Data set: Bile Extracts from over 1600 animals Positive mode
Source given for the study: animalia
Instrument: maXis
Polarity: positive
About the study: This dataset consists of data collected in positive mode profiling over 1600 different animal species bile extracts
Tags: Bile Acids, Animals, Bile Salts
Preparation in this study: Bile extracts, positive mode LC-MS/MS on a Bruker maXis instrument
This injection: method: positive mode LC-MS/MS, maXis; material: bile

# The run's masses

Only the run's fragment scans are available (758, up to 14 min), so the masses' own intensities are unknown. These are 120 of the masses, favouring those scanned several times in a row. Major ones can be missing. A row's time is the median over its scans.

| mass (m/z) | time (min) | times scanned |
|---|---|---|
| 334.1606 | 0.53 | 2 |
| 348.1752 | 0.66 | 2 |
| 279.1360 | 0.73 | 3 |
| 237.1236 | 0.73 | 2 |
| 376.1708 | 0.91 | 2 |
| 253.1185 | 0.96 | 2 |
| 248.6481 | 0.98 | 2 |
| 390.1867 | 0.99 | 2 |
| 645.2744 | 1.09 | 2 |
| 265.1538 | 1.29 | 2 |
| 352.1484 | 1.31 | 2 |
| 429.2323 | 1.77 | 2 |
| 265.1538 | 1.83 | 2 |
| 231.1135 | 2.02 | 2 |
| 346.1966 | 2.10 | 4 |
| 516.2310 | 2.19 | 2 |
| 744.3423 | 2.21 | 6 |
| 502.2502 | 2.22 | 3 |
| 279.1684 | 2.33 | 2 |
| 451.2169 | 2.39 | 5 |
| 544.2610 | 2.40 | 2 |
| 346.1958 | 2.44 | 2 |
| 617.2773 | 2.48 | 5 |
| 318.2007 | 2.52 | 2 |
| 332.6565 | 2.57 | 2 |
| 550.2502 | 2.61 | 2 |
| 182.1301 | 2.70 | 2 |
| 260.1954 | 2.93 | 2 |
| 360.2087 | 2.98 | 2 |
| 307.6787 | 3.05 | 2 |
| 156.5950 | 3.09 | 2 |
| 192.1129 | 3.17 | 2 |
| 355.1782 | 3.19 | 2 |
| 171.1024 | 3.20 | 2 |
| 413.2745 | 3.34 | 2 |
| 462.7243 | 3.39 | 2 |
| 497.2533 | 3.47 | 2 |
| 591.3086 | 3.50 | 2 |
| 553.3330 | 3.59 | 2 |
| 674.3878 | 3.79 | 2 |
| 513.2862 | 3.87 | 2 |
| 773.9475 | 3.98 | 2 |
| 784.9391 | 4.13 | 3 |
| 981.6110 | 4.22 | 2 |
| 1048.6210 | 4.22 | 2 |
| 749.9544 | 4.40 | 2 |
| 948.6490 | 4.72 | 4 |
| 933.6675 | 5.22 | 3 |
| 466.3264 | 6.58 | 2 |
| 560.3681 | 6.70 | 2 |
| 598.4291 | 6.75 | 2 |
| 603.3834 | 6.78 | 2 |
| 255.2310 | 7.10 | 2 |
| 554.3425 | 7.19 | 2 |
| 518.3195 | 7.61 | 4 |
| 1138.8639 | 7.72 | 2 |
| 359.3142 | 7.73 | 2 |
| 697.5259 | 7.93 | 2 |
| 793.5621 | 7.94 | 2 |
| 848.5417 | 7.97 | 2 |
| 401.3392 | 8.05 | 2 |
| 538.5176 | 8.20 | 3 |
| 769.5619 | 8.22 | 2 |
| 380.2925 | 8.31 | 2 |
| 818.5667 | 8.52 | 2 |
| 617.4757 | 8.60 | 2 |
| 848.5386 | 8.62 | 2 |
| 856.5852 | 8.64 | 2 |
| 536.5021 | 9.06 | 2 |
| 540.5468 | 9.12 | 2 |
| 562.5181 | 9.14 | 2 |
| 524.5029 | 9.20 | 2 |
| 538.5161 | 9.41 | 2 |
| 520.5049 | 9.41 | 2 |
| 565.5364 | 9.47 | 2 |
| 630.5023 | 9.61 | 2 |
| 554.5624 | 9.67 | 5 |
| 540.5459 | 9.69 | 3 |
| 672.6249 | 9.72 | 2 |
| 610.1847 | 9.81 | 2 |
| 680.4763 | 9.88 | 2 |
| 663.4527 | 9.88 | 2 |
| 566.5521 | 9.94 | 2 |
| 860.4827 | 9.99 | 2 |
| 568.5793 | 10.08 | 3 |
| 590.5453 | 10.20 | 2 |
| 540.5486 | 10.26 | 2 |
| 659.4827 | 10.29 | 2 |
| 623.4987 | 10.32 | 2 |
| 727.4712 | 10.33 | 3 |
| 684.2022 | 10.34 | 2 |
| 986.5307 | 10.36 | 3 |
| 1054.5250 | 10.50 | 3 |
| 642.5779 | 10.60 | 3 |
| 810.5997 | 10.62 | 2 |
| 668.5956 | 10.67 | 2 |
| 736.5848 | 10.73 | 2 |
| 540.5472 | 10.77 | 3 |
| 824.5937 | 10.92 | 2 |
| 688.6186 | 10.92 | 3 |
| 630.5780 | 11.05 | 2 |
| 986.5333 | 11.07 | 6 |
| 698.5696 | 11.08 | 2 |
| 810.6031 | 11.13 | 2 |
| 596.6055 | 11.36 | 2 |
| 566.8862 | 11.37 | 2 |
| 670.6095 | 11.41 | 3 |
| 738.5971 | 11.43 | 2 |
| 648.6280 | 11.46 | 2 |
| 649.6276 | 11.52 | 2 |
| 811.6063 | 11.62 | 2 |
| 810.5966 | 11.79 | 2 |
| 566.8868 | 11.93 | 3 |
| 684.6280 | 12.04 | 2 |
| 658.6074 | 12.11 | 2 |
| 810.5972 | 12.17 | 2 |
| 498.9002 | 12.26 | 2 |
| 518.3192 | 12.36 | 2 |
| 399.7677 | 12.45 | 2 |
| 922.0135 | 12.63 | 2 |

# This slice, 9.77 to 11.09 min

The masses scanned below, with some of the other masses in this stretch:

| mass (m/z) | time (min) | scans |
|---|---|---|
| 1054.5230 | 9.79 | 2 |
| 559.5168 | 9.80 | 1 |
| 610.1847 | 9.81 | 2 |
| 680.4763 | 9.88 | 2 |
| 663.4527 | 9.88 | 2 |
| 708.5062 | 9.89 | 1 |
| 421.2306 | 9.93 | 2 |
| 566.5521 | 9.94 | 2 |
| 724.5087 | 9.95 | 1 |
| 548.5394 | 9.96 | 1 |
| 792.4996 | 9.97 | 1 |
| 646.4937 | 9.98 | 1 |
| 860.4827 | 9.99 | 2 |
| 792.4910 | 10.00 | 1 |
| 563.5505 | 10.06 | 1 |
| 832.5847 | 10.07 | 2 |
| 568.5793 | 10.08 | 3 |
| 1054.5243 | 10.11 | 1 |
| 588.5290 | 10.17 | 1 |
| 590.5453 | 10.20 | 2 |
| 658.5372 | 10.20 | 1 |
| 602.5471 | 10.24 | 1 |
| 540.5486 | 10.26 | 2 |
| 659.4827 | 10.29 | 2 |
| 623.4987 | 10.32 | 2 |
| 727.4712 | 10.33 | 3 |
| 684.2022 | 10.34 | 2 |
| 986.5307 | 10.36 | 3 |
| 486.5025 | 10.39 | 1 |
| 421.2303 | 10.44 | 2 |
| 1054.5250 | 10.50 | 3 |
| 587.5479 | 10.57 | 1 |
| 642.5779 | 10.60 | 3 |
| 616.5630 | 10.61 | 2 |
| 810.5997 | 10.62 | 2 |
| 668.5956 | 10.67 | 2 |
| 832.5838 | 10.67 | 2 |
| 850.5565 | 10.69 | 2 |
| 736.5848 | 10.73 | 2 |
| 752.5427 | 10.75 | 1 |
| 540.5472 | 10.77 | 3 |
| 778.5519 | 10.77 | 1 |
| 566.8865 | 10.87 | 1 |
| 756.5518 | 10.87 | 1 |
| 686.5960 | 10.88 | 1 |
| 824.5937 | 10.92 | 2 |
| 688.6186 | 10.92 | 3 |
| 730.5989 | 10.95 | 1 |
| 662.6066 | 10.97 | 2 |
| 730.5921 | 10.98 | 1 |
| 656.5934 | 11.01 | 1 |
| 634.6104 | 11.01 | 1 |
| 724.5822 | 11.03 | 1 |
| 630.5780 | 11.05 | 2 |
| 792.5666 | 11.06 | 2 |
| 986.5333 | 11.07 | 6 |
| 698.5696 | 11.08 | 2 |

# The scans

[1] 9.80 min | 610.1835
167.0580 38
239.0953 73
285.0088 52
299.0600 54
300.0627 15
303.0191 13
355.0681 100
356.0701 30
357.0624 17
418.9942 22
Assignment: Reads as siloxane background ion. Estimated probability 0.95.

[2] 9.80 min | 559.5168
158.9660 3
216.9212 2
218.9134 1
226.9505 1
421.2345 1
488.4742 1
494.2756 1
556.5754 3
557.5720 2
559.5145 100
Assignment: Reads as inorganic or metal-containing ion. A better scan would help confirm this. Estimated probability 0.74.

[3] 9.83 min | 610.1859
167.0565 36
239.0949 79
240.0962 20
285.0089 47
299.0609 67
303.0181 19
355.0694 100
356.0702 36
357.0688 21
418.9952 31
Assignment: Reads as siloxane background ion. Estimated probability 0.95.

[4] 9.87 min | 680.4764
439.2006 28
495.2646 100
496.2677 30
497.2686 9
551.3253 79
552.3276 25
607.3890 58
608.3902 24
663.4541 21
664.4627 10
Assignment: Best ion formula, uncertain: C42H67NO4P+. Estimated probability 0.86. Class: Organic phosphoric acids and derivatives.
Annotated peaks:
439.2006 = C26H32O4P+
495.2646 = C30H40O4P+ (C12H27N lost)
551.3253 = C34H48O4P+ (C8H19N lost)
607.3890 = C38H56O4P+ (C4H11N lost)
663.4541 = C42H64O4P+ (NH3 lost)

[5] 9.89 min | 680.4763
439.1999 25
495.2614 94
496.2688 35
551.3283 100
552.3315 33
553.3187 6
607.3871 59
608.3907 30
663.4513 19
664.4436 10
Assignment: Best ion formula, uncertain: C42H67NO4P+. Estimated probability 0.86. Class: Organic phosphoric acids and derivatives.
Annotated peaks:
439.1999 = C26H32O4P+
495.2614 = C30H40O4P+ (C12H27N lost)
551.3283 = C34H48O4P+ (C8H19N lost)
607.3871 = C38H56O4P+ (C4H11N lost)
608.3907 = C37H55NO4P+ (C5H12 lost)
663.4513 = C42H64O4P+ (NH3 lost)
664.4436 = C41H63NO4P+ (CH4 lost)

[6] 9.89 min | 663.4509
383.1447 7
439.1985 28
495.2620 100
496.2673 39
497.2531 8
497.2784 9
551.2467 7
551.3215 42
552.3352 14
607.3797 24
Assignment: Likely Tris(2,4-di-tert-butylphenyl)phosphate, CC(C)(C)c1ccc(OP(=O)(Oc2ccc(C(C)(C)C)cc2C(C)(C)C)Oc2ccc(C(C)(C)C)cc2C(C)(C)C)c(C(C)(C)C)c1 (C42H63O4P, [M+H]+). Much of the strong signal is not assigned to this ion.

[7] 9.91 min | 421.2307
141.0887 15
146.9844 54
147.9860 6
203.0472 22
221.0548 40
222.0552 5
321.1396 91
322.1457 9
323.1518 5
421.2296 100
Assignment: C18H39NaO7P+; most likely C18H39O7P as [M+Na]+. No structure assigned. Estimated probability 0.98.
Possible structures for C18H39O7P [M+Na]+ (probability):
Tri(butoxyethyl)phosphate, CCCCOCCOP(=O)(OCCOCCCC)OCCOCCCC: 0.17
something else: 0.83
Annotated peaks:
141.0887 = C6H14NaO2+
146.9844 = C4H4O4P+
221.0548 = C6H15NaO5P+
421.2296 = C18H39NaO7P+ precursor

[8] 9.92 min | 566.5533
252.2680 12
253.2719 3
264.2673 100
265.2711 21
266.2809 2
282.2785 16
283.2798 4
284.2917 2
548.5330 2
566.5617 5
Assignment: A weak lead: Cer 36:1;O2, C36H71NO3, [M+H]+. Estimated probability 0.67.
Annotated peaks:
252.2680 = C17H34N+
264.2673 = C18H34N+
282.2785 = C18H36NO+

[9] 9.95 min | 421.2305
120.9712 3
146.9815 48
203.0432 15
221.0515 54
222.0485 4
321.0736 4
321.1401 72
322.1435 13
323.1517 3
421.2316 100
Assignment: C18H39NaO7P+; most likely C18H39O7P as [M+Na]+. No structure assigned.

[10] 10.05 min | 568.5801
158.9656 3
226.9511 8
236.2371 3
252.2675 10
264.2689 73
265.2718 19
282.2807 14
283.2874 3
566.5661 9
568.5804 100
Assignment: Reads as inorganic or metal-containing ion. A better scan would help confirm this. Estimated probability 0.70.

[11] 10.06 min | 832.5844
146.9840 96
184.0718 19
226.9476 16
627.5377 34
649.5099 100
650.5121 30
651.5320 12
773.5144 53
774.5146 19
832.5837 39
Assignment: Best ion formula, uncertain: C46H84NNaO8P+. Estimated probability 0.77. Class: Glycerophospholipids.
Annotated peaks:
146.9840 = C4H4O4P+
773.5144 = C43H75NaO8P+ (C3H9N lost)
832.5837 = C46H84NNaO8P+ precursor

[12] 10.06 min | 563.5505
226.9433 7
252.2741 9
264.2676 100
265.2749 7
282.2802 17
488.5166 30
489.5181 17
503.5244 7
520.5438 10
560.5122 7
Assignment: Best ion formula, uncertain: C36H71N2O2+. Estimated probability 0.80.
Annotated peaks:
264.2676 = C18H34N+
282.2802 = C18H36NO+
488.5166 = C34H66N+ (C2H5NO2 lost)
489.5181 = C33H65N2+ (C3H6O2 lost)
503.5244 = C35H67O+ (CH4N2O lost)
520.5438 = C35H70NO+ (HNCO lost)

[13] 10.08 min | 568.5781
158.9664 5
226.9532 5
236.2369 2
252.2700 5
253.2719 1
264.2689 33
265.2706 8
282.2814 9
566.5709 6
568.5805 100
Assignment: Reads as inorganic or metal-containing ion. A better scan would help confirm this. Estimated probability 0.76.

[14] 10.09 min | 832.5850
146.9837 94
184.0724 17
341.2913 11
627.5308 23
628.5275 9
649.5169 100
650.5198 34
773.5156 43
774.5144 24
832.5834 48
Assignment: Best ion formula, uncertain: C46H84NNaO8P+. Estimated probability 0.77. Class: Glycerophospholipids.
Annotated peaks:
773.5156 = C43H75NaO8P+ (C3H9N lost)
832.5834 = C46H84NNaO8P+ precursor

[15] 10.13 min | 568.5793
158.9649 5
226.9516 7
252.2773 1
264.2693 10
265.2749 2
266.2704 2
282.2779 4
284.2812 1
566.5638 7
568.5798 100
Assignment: Reads as inorganic or metal-containing ion. A better scan would help confirm this. Estimated probability 0.67.

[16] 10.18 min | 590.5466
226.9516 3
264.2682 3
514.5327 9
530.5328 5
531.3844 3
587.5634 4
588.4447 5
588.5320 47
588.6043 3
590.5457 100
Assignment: Reads as inorganic or metal-containing ion. Estimated probability 0.80.

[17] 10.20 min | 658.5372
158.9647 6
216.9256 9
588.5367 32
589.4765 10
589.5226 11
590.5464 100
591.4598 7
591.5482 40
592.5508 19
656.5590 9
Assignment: Reads as inorganic or metal-containing ion. Estimated probability 0.80.

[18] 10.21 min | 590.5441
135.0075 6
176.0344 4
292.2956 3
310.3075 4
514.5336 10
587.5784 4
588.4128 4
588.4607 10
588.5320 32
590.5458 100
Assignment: Reads as inorganic or metal-containing ion. A better scan would help confirm this. Estimated probability 0.78.

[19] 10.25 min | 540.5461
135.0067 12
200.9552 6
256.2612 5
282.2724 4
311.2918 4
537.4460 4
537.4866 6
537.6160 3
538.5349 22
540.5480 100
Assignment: Reads as inorganic or metal-containing ion. A better scan would help confirm this. Estimated probability 0.77.

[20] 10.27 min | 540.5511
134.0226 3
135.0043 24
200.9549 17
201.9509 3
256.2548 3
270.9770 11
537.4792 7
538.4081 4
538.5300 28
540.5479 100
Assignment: Reads as inorganic or metal-containing ion. A better scan would help confirm this. Estimated probability 0.64.

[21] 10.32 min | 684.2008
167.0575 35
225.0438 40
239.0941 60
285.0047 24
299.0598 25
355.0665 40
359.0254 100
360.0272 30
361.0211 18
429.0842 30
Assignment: Reads as siloxane background ion. Estimated probability 0.95.

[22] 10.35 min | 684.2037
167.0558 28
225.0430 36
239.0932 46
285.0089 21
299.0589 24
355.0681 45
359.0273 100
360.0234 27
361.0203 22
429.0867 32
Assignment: Reads as siloxane background ion. Estimated probability 0.95.

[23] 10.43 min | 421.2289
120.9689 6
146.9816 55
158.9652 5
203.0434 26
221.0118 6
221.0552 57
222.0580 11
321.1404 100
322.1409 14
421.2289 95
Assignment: The ion is C18H39NaO7P+. Estimated probability 1.00. Class: Organic phosphoric acids and derivatives.
Annotated peaks:
120.9689 = C2H2O4P+
146.9816 = C2H5NaO4P+
203.0434 = C6H13NaO4P+
321.1404 = C12H27NaO6P+ (C6H12O lost)
421.2289 = C18H39NaO7P+ precursor

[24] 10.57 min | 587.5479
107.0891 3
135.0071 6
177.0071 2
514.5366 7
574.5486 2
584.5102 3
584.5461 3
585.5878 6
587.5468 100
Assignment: Reads as inorganic or metal-containing ion. A better scan would help confirm this. Estimated probability 0.78.

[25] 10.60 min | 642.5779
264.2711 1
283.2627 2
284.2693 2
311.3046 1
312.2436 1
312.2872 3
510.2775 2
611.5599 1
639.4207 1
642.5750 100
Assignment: A weak lead: Cer 42:5;O2, C42H75NO3, [M+H]+. A better scan would help confirm this. Estimated probability 0.67.
Annotated peaks:
264.2711 = C18H34N+
283.2627 = C18H35O2+
312.2872 = C19H38NO2+

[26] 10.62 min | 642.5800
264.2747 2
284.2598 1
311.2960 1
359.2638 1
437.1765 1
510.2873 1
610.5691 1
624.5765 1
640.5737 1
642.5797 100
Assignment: Best ion formula, uncertain: C42H76NO3+. A better scan would help confirm this.

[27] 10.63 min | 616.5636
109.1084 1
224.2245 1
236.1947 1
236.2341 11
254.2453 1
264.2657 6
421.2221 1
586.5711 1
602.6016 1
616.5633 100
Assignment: Best ion formula, uncertain: C40H74NO3+. A better scan would help confirm this.

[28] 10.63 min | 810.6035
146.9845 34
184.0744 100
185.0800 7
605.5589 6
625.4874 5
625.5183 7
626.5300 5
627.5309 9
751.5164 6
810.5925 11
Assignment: Likely the lipid PC 38:4 (C46H84NO8P, [M+H]+). A better scan would help confirm this. Estimated probability 0.88.
Annotated peaks:
146.9845 = C4H4O4P+
605.5589 = C36H78O4P+
625.4874 = C33H70O8P+ (C13H15N lost)
810.5925 = C46H85NO8P+ precursor

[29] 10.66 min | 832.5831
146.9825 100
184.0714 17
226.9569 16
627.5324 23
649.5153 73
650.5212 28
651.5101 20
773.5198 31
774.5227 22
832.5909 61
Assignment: Best ion formula, uncertain: C46H84NNaO8P+. Estimated probability 0.77.
Annotated peaks:
146.9825 = C2H5NaO4P+
832.5909 = C46H84NNaO8P+ precursor

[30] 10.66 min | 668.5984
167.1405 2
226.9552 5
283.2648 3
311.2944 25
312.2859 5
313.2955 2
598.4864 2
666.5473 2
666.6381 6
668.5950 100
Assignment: Best ion formula, uncertain: C44H78NO3+. A better scan would help confirm this. Estimated probability 0.71.
Annotated peaks:
283.2648 = C18H35O2+
311.2944 = C20H39O2+
668.5950 = C44H78NO3+ precursor

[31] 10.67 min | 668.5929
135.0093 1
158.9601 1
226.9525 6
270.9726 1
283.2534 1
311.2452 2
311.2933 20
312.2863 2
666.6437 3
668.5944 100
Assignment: A weak lead: Cer 44:6;O2, C44H77NO3, [M+H]+. A better scan would help confirm this. Estimated probability 0.68.
Annotated peaks:
311.2933 = C20H39O2+
668.5944 = C44H78NO3+ precursor

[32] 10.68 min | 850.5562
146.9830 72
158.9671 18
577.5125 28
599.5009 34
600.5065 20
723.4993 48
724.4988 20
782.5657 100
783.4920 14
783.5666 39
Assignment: Best ion formula, uncertain: C45H82NNaO10P+. Another ion of the same compound would help confirm this. Estimated probability 0.72.

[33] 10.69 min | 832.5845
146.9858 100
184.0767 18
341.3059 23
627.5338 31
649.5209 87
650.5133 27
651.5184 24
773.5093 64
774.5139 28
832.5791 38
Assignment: Best ion formula, uncertain: C46H84NNaO8P+. Estimated probability 0.61. Class: Glycerophospholipids.
Annotated peaks:
146.9858 = C4H4O4P+
184.0767 = C12H10NO+
341.3059 = C21H41O3+
773.5093 = C43H75NaO8P+ (C3H9N lost)
832.5791 = C46H84NNaO8P+ precursor

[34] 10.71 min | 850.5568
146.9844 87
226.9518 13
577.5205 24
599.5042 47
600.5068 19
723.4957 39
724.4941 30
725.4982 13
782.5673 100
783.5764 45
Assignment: Best ion formula, uncertain: C45H82NNaO10P+. Another ion of the same compound would help confirm this. Estimated probability 0.62.
Annotated peaks:
146.9844 = C4H4O4P+

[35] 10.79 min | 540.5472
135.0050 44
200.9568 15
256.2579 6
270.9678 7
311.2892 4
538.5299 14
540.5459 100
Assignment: Reads as inorganic or metal-containing ion. A better scan would help confirm this. Estimated probability 0.74.

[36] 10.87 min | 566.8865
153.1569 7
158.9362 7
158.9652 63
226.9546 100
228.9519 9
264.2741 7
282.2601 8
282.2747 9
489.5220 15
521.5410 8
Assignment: Reads as salt cluster ion. Estimated probability 0.53.

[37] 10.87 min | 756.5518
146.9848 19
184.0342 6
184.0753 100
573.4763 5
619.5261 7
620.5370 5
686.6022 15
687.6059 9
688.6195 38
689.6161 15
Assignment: The ion is C42H79NO8P+. Estimated probability 0.98.
Annotated peaks:
146.9848 = C4H4O4P+
620.5370 = C35H75NO5P+ (C7H4O3 lost)

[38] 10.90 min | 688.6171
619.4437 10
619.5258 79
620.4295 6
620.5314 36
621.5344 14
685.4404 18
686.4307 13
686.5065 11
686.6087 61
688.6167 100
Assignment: Reads as inorganic or metal-containing ion. Estimated probability 0.80.

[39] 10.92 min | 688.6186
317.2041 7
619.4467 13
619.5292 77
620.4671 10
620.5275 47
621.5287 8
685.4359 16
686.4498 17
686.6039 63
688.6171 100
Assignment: Reads as inorganic or metal-containing ion. A better scan would help confirm this. Estimated probability 0.78.

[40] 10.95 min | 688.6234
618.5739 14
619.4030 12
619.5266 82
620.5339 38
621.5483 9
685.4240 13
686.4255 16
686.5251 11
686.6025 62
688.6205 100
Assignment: Best ion formula, uncertain: C42H83NNaO4+. Another ion of the same compound would help confirm this.

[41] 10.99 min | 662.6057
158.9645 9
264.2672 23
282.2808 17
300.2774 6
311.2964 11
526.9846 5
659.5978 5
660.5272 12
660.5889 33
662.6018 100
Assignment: Candidate ion formulas, none certain: C42H80NO4+, score 0.47.

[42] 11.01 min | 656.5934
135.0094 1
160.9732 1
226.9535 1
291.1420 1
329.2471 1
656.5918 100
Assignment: Best ion formula, uncertain: C41H79NNaO3+. Another ion of the same compound would help confirm this.

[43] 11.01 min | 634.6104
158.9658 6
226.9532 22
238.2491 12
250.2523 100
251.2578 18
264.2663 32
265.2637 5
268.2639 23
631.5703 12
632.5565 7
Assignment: C41H80NO3+; most likely C41H79NO3 as [M+H]+. No structure assigned. A better scan would help confirm this. Estimated probability 0.75.
Annotated peaks:
250.2523 = C17H32N+
264.2663 = C18H34N+
268.2639 = C17H34NO+

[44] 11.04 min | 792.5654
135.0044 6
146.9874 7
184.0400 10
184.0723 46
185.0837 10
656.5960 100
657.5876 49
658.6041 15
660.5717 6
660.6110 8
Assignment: Best ion formula, uncertain: C42H83NO10P+. A better scan would help confirm this. Estimated probability 0.50.
Annotated peaks:
184.0400 = C11H6NO2+
184.0723 = C5H15NO4P+

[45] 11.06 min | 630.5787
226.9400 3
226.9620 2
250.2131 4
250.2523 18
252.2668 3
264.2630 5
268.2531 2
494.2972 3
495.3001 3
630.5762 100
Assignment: A weak lead: Cer 39:1;O2, C39H77NO3, [M+Na]+. A better scan would help confirm this. Estimated probability 0.68.
Annotated peaks:
250.2131 = C14H29NNaO+
252.2668 = C17H34N+
630.5762 = C39H77NNaO3+ precursor

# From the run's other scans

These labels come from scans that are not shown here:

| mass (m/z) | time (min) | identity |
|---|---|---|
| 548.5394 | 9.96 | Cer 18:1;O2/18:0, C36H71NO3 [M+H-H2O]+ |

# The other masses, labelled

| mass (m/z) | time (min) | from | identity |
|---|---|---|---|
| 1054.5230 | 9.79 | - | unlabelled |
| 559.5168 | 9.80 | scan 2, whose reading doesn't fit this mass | unlabelled |
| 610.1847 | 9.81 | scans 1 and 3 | probably a siloxane background ion |
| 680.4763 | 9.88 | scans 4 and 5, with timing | probably [M+NH4]+ of the molecule that gives 663.4527 (likely Tris(2,4-di-tert-butylphenyl)phosphate), usually a lab contaminant |
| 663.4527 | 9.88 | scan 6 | likely Tris(2,4-di-tert-butylphenyl)phosphate, C42H63O4P [M+H]+ (the spectrum may be mixed), usually a lab contaminant |
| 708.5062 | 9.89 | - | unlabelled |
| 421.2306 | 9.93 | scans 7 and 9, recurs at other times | probably C18H39O7P [M+Na]+ (perhaps background, or a peak's tail) |
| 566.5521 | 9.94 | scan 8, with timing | probably [M+H]+ of the molecule that gives 548.5394 (Cer 18:1;O2/18:0) |
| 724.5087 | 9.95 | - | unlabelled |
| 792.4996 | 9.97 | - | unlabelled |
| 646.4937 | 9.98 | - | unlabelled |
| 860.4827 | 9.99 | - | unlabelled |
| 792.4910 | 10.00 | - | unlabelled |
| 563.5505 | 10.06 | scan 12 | tentatively C36H71N2O2+ |
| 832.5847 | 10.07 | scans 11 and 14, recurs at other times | tentatively C46H84NNaO8P+ (perhaps background, or a peak's tail) |
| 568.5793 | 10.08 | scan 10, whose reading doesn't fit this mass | unlabelled |
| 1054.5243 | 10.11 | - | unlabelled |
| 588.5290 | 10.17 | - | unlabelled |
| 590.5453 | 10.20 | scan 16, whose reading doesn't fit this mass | unlabelled |
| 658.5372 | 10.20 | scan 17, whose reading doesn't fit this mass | unlabelled |
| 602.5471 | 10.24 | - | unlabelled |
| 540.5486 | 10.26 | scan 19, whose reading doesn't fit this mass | unlabelled |
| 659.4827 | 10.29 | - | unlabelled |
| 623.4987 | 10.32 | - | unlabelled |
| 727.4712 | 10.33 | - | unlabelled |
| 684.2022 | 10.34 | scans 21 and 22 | probably a siloxane background ion |
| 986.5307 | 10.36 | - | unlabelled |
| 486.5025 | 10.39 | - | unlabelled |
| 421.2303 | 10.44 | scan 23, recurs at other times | C18H39NaO7P+ (perhaps background, or a peak's tail) |
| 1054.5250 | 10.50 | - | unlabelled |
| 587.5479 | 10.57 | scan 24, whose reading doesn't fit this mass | unlabelled |
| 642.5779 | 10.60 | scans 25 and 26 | tentatively Cer 42:5;O2, C42H75NO3 [M+H]+ |
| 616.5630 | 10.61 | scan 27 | tentatively C40H74NO3+ |
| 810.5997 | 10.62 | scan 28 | likely PC 38:4, C46H84NO8P [M+H]+ |
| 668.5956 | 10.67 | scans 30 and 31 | tentatively Cer 44:6;O2, C44H77NO3 [M+H]+ |
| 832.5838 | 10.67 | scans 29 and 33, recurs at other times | tentatively C46H84NNaO8P+ (perhaps background, or a peak's tail) |
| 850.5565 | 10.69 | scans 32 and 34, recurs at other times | tentatively C45H82NNaO10P+ (perhaps background, or a peak's tail) |
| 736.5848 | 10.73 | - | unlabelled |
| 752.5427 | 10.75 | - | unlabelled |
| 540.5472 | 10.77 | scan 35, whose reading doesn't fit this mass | unlabelled |
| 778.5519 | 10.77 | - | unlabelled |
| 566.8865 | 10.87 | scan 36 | probably a salt cluster ion |
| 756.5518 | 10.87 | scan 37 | C42H79NO8P+ |
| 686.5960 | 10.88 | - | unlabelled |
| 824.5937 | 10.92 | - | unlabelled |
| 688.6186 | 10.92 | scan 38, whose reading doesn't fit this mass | unlabelled |
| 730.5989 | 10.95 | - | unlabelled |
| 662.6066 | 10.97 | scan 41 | unlabelled |
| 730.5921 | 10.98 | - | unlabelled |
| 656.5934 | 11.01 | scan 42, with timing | probably [M+Na]+ of the molecule that gives 634.6104 (C41H79NO3) |
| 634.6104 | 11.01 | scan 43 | probably C41H79NO3 [M+H]+ |
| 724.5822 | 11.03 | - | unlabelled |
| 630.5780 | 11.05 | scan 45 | tentatively Cer 39:1;O2, C39H77NO3 [M+Na]+ |
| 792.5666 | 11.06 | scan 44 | tentatively C42H83NO10P+ |
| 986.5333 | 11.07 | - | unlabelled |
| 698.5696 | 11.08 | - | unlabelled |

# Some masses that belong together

- At 9.88 min, 2 masses probably come from one molecule, likely Tris(2,4-di-tert-butylphenyl)phosphate (C42H63O4P), usually a lab contaminant: 663.4527 [M+H]+ and 680.4763 [M+NH4]+.
- At 9.96 min, 2 masses probably come from one molecule, Cer 18:1;O2/18:0 (C36H71NO3): 548.5394 [M+H-H2O]+ and 566.5521 [M+H]+.
- At 11.01 min, 2 masses probably come from one molecule, C41H79NO3: 634.6104 [M+H]+ and 656.5934 [M+Na]+.